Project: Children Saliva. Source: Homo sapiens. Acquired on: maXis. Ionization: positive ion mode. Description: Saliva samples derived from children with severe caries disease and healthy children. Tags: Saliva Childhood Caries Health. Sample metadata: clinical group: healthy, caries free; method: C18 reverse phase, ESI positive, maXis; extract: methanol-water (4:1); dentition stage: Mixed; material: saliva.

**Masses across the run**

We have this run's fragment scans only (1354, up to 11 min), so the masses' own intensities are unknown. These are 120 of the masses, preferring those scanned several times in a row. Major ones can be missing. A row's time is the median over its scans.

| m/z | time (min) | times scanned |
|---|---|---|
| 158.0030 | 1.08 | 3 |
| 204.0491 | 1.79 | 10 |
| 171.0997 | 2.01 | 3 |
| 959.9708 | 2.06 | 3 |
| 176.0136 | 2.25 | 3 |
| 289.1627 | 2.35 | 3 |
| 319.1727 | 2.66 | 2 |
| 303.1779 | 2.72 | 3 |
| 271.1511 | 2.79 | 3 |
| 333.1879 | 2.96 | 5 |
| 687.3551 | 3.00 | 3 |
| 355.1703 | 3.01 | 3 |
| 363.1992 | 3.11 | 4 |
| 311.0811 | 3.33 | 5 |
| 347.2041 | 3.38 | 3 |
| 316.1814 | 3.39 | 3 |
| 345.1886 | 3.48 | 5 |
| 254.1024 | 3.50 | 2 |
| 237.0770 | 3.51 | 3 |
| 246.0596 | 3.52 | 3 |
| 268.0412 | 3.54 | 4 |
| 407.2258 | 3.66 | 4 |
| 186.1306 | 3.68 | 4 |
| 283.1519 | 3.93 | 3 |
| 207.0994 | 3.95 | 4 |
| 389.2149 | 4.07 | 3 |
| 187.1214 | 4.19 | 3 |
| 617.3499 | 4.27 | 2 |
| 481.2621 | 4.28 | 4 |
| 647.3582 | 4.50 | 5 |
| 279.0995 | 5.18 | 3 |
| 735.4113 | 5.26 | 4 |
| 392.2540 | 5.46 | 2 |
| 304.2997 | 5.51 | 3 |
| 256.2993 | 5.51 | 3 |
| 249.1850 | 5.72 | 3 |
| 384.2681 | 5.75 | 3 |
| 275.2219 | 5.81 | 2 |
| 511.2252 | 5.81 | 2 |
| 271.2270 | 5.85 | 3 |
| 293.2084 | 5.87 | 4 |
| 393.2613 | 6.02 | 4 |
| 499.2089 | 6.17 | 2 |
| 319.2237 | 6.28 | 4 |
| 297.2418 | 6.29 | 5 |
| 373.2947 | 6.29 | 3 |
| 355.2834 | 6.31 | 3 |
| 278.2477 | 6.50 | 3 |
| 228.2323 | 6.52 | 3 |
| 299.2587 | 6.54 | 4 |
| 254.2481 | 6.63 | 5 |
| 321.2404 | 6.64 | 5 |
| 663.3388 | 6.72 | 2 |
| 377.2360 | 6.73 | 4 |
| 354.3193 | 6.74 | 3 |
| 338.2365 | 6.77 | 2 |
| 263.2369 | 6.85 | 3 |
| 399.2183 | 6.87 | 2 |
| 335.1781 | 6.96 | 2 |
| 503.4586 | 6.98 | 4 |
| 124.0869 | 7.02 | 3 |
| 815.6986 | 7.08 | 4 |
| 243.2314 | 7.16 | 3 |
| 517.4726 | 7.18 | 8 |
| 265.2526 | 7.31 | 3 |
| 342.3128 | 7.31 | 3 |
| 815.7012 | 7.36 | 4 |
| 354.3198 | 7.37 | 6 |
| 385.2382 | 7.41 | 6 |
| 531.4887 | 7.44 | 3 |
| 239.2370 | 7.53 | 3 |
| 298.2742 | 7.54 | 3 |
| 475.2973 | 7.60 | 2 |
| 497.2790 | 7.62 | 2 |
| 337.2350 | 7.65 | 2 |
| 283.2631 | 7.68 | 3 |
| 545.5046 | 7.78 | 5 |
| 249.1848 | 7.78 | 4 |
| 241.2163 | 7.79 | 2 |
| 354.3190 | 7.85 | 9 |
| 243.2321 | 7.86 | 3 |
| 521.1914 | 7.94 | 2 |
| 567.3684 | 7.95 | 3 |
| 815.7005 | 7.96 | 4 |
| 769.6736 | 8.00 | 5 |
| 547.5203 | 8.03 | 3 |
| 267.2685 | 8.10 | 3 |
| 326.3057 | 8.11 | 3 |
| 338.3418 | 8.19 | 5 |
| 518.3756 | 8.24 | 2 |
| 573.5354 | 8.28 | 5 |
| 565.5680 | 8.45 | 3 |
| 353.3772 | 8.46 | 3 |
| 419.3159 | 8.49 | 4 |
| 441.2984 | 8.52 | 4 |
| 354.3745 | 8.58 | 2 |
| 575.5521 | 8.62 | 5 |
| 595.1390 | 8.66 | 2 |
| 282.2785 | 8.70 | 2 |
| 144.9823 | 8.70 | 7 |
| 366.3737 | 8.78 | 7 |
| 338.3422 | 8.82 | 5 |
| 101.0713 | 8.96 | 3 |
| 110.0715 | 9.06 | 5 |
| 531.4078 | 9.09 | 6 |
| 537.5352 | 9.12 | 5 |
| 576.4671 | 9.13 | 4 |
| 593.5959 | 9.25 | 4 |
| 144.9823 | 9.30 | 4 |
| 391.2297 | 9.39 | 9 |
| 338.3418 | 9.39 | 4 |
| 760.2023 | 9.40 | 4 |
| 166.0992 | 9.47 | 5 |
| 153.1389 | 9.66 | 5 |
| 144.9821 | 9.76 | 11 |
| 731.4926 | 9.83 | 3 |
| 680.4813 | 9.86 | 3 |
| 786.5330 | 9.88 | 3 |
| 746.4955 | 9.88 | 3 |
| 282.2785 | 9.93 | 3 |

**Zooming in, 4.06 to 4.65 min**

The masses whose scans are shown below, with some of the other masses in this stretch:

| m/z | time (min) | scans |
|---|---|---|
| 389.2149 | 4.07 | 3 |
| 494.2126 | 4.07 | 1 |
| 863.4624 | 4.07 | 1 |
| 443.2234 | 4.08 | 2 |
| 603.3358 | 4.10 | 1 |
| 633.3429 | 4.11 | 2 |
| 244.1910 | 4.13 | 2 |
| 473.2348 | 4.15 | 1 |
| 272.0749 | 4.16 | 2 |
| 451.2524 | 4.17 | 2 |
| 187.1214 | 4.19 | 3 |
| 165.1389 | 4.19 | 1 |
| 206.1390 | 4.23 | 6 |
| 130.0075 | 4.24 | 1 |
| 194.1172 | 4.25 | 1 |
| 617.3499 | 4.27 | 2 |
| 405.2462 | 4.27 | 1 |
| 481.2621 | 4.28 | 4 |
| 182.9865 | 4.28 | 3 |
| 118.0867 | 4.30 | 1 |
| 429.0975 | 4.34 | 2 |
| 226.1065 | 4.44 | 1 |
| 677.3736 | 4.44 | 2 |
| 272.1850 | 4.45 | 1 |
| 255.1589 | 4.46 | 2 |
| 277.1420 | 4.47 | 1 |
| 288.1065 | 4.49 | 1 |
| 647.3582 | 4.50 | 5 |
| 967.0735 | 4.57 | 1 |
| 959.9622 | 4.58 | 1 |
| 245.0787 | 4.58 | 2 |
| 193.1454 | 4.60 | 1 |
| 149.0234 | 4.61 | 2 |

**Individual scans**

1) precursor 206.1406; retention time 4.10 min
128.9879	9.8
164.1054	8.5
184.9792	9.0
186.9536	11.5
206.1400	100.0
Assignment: Tentative composition C9H20NO4+. This scan alone may not settle the call.

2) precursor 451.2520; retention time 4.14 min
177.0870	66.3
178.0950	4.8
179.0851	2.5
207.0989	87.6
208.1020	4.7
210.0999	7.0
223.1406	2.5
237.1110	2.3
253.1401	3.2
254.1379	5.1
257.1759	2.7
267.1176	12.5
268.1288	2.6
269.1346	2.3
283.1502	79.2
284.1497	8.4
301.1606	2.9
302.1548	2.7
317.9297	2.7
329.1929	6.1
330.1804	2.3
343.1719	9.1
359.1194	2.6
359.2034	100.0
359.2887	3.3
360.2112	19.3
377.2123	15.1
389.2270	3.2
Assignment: Tentative composition C17H35N6O8+. Estimated probability 0.57.
Ranked candidates for C17H34N6O8 [M+H]+:
- COCOCN(COC)c1nc(N(COC)COC)nc(N(COC)COCOC)n1, p=0.17
- other, p=0.83
Peaks:
- m/z 207.0989 C8H11N6O+
- m/z 254.1379 C13H20NO4+
- m/z 267.1176 C9H19N2O7+
- m/z 283.1502 C10H23N2O7+
- m/z 284.1497 C14H22NO5+
- m/z 359.2034 C14H27N6O5+ (C3H8O3 lost)
- m/z 377.2123 C14H29N6O6+ (C3H6O2 lost)

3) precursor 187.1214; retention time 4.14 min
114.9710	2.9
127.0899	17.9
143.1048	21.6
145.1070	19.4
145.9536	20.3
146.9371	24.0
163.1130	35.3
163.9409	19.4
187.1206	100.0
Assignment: Tentative composition C10H16N2Na+. Another ion of the same compound would help confirm this.

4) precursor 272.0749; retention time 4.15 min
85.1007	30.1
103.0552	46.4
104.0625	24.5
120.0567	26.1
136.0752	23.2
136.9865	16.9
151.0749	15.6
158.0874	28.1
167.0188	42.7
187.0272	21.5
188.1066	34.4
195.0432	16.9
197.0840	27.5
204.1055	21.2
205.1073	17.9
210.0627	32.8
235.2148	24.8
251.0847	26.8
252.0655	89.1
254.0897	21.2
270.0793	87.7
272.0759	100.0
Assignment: By mass alone: 103.0552 C8H7+.

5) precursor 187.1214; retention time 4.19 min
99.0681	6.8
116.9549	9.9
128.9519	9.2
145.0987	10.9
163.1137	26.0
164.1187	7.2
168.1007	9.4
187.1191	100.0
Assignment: Tentative composition C10H16N2Na+. Another ion of the same compound would help confirm this.

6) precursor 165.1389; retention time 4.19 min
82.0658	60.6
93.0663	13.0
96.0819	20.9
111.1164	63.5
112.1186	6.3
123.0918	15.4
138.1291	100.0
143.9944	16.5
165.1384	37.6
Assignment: Composition C10H17N2+; not identified further. This scan alone may not settle the call.

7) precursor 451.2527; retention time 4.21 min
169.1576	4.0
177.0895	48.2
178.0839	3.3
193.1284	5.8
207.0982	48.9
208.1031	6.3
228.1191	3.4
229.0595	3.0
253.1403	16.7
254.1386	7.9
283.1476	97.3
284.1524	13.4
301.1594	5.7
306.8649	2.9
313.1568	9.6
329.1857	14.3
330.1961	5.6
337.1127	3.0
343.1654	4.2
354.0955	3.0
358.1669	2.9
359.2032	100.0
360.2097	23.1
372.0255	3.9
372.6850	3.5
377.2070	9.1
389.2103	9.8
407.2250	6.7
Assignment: Tentative composition C17H35N6O8+. Estimated probability 0.57.
Ranked candidates for C17H34N6O8 [M+H]+:
- COCOCN(COC)c1nc(N(COC)COC)nc(N(COC)COCOC)n1, p=0.17
- other, p=0.83
Peaks:
- m/z 169.1576 C11H21O+
- m/z 177.0895 C9H11N3O+•
- m/z 193.1284 C6H17N4O3+
- m/z 253.1403 C9H21N2O6+
- m/z 254.1386 C13H20NO4+
- m/z 301.1594 C10H25N2O8+
- m/z 330.1961 C10H28N5O7+
- m/z 359.2032 C14H27N6O5+ (C3H8O3 lost)
- m/z 360.2097 C11H30N5O8+ (C6H5N lost)
- m/z 407.2250 C15H31N6O7+ (C2H4O lost)

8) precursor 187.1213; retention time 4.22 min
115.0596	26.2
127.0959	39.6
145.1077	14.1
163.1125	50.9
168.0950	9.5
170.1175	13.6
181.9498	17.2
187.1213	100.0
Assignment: Composition C10H16N2Na+; not identified further. Another ion of the same compound would help confirm this.

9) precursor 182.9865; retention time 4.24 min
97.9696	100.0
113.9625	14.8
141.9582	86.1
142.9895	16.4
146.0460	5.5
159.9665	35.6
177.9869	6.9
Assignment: Reads as inorganic or metal-containing ion. Estimated probability 0.80.

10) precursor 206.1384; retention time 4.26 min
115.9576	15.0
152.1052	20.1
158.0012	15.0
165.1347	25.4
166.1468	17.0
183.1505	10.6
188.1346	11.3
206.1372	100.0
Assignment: Composition C9H20NO4+; not identified further. This scan alone may not settle the call.

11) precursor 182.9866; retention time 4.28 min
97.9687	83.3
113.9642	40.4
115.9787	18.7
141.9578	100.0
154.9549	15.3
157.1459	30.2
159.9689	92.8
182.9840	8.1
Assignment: Reads as inorganic or metal-containing ion. Estimated probability 0.80.

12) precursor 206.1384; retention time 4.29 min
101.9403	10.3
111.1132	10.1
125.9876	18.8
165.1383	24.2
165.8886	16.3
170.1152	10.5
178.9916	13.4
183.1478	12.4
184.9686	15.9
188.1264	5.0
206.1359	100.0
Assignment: Losses from the precursor: H2O to 188.1264.

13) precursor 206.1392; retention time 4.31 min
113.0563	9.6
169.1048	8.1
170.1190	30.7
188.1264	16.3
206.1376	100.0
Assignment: Composition C9H20NO4+; not identified further. This scan alone may not settle the call.

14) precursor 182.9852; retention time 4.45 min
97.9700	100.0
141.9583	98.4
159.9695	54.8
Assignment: Reads as inorganic or metal-containing ion. Estimated probability 0.80.

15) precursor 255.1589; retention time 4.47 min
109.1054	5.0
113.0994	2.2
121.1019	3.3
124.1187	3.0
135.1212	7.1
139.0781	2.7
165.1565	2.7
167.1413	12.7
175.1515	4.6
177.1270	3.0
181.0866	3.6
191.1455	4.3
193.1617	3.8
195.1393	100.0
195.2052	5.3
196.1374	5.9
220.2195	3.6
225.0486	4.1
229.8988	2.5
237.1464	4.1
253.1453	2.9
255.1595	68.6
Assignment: Composition C14H23O4+; not identified further. This scan alone may not settle the call.

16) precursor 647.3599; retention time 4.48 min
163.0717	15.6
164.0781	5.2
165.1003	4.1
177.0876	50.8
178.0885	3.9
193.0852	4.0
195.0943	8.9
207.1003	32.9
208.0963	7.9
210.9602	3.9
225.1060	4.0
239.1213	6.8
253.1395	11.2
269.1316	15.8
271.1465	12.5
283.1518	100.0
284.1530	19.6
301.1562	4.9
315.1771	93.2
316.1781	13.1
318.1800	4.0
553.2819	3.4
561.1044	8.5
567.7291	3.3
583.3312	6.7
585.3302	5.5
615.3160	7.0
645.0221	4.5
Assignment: Tentatively COCN(COC)c1nc(NCOCNc2nc(N(COC)COC)nc(N(COC)COC)n2)nc(N(COC)COC)n1 (C24H46N12O9, [M+H]+). Estimated probability 0.55.
Ranked candidates for C24H46N12O9 [M+H]+:
- COCN(COC)c1nc(NCOCNc2nc(N(COC)COC)nc(N(COC)COC)n2)nc(N(COC)COC)n1, p=0.55
- other, p=0.45
Peaks:
- m/z 193.0852 C11H13O3+
- m/z 208.0963 C11H14NO3+

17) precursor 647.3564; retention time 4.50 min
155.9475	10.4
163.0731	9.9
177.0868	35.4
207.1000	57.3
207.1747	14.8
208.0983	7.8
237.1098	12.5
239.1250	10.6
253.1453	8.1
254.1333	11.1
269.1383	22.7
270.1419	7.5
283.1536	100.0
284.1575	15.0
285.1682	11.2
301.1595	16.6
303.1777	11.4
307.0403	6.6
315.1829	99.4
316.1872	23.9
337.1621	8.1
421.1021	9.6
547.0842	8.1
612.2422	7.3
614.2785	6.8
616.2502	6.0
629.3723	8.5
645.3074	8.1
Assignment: Tentatively COCN(COC)c1nc(NCOCNc2nc(N(COC)COC)nc(N(COC)COC)n2)nc(N(COC)COC)n1 (C24H46N12O9, [M+H]+). Estimated probability 0.53.
Ranked candidates for C24H46N12O9 [M+H]+:
- COCN(COC)c1nc(NCOCNc2nc(N(COC)COC)nc(N(COC)COC)n2)nc(N(COC)COC)n1, p=0.53
- other, p=0.47
Peaks:
- m/z 163.0731 C6H7N6+
- m/z 177.0868 C6H13N2O4+
- m/z 207.1747 C14H23O+
- m/z 237.1098 C9H13N6O2+
- m/z 253.1453 C15H17N4+

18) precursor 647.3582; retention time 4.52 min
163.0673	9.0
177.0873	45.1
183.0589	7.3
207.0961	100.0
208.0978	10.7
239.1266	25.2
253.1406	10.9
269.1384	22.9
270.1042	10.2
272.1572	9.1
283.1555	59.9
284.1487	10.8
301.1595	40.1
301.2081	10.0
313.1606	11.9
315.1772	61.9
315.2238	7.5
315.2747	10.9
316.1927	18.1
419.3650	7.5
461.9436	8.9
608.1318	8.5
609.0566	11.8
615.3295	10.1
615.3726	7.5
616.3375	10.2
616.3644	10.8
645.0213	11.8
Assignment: Tentatively COCN(COC)c1nc(NCOCNc2nc(N(COC)COC)nc(N(COC)COC)n2)nc(N(COC)COC)n1 (C24H46N12O9, [M+H]+). This scan alone may not settle the call. Estimated probability 0.51.
Ranked candidates for C24H46N12O9 [M+H]+:
- COCN(COC)c1nc(NCOCNc2nc(N(COC)COC)nc(N(COC)COC)n2)nc(N(COC)COC)n1, p=0.51
- other, p=0.49
Peaks:
- m/z 301.2081 C11H25N8O2+
- m/z 315.2238 C12H27N8O2+
- m/z 419.3650 C16H43N12O+
- m/z 615.3295 C23H43N12O8+ (CH4O lost)
- m/z 616.3375 C23H44N12O8+•

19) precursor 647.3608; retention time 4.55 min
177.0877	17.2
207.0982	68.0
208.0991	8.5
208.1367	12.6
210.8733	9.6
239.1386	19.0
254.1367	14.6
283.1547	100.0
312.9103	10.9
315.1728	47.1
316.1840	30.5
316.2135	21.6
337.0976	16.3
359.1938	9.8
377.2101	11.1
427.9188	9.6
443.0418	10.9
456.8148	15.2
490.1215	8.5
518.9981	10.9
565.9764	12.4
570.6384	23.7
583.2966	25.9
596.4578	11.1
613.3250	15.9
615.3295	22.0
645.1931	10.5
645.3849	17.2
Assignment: Tentatively COCN(COC)c1nc(NCOCNc2nc(N(COC)COC)nc(N(COC)COC)n2)nc(N(COC)COC)n1 (C24H46N12O9, [M+H]+). This scan alone may not settle the call. Estimated probability 0.51.
Ranked candidates for C24H46N12O9 [M+H]+:
- COCN(COC)c1nc(NCOCNc2nc(N(COC)COC)nc(N(COC)COC)n2)nc(N(COC)COC)n1, p=0.51
- other, p=0.49
Peaks:
- m/z 239.1386 C12H19N2O3+
- m/z 254.1367 C9H16N7O2+
- m/z 583.2966 C23H39N10O8+
- m/z 613.3250 C24H43N11O8+•
- m/z 615.3295 C23H43N12O8+ (CH4O lost)

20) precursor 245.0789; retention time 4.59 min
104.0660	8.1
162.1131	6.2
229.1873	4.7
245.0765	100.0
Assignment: Ion C12H14NaO4+, likely [M+Na]+ of C12H14O4; structure open.

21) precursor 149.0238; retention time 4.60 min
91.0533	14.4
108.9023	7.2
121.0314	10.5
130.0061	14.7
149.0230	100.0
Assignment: Tentative composition C8H5O3+. This scan alone may not settle the call.

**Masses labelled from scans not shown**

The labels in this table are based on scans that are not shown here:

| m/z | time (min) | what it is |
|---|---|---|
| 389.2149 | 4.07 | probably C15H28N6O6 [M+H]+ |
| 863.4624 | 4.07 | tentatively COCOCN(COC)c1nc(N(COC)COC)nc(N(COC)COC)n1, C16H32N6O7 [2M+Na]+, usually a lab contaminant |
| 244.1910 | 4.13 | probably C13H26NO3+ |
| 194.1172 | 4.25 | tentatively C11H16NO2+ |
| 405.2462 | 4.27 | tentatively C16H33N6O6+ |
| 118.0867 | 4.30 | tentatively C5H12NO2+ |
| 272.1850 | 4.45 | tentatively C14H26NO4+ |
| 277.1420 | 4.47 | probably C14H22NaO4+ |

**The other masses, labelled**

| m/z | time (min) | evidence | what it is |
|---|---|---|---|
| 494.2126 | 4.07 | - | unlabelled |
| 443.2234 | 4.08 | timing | probably [M+Na]+ of the molecule that gives 863.4624 (tentatively COCOCN(COC)c1nc(N(COC)COC)nc(N(COC)COC)n1), usually a lab contaminant |
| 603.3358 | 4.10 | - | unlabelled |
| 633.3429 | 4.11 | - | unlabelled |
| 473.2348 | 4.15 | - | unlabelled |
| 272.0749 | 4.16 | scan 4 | unlabelled |
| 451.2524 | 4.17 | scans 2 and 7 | tentatively C17H35N6O8+ |
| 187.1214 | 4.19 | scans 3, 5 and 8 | tentatively C10H16N2Na+ |
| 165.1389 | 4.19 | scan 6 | probably C10H17N2+ |
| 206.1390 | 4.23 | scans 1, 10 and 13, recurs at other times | tentatively C9H20NO4+ (perhaps background, or a peak's tail) |
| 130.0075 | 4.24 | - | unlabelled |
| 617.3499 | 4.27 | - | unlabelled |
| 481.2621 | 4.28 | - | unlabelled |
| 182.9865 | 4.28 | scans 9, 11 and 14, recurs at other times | probably an inorganic or metal-containing ion (perhaps background, or a peak's tail) |
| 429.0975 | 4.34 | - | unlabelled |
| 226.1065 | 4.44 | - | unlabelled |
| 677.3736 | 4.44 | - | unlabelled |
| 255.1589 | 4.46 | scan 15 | probably C14H23O4+ |
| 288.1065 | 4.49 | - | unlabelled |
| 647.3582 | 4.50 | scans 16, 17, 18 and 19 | tentatively COCN(COC)c1nc(NCOCNc2nc(N(COC)COC)nc(N(COC)COC)n2)nc(N(COC)COC)n1, C24H46N12O9 [M+H]+, usually a lab contaminant |
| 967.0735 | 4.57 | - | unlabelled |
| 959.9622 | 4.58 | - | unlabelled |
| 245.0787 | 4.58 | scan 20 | probably C12H14O4 [M+Na]+ |
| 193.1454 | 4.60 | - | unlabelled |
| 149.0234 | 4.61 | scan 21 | tentatively C8H5O3+ |

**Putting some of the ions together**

- At 4.07 min, 2 masses probably come from one molecule, tentatively COCOCN(COC)c1nc(N(COC)COC)nc(N(COC)COC)n1 (C16H32N6O7), usually a lab contaminant: 863.4624 [2M+Na]+ and 443.2234 [M+Na]+.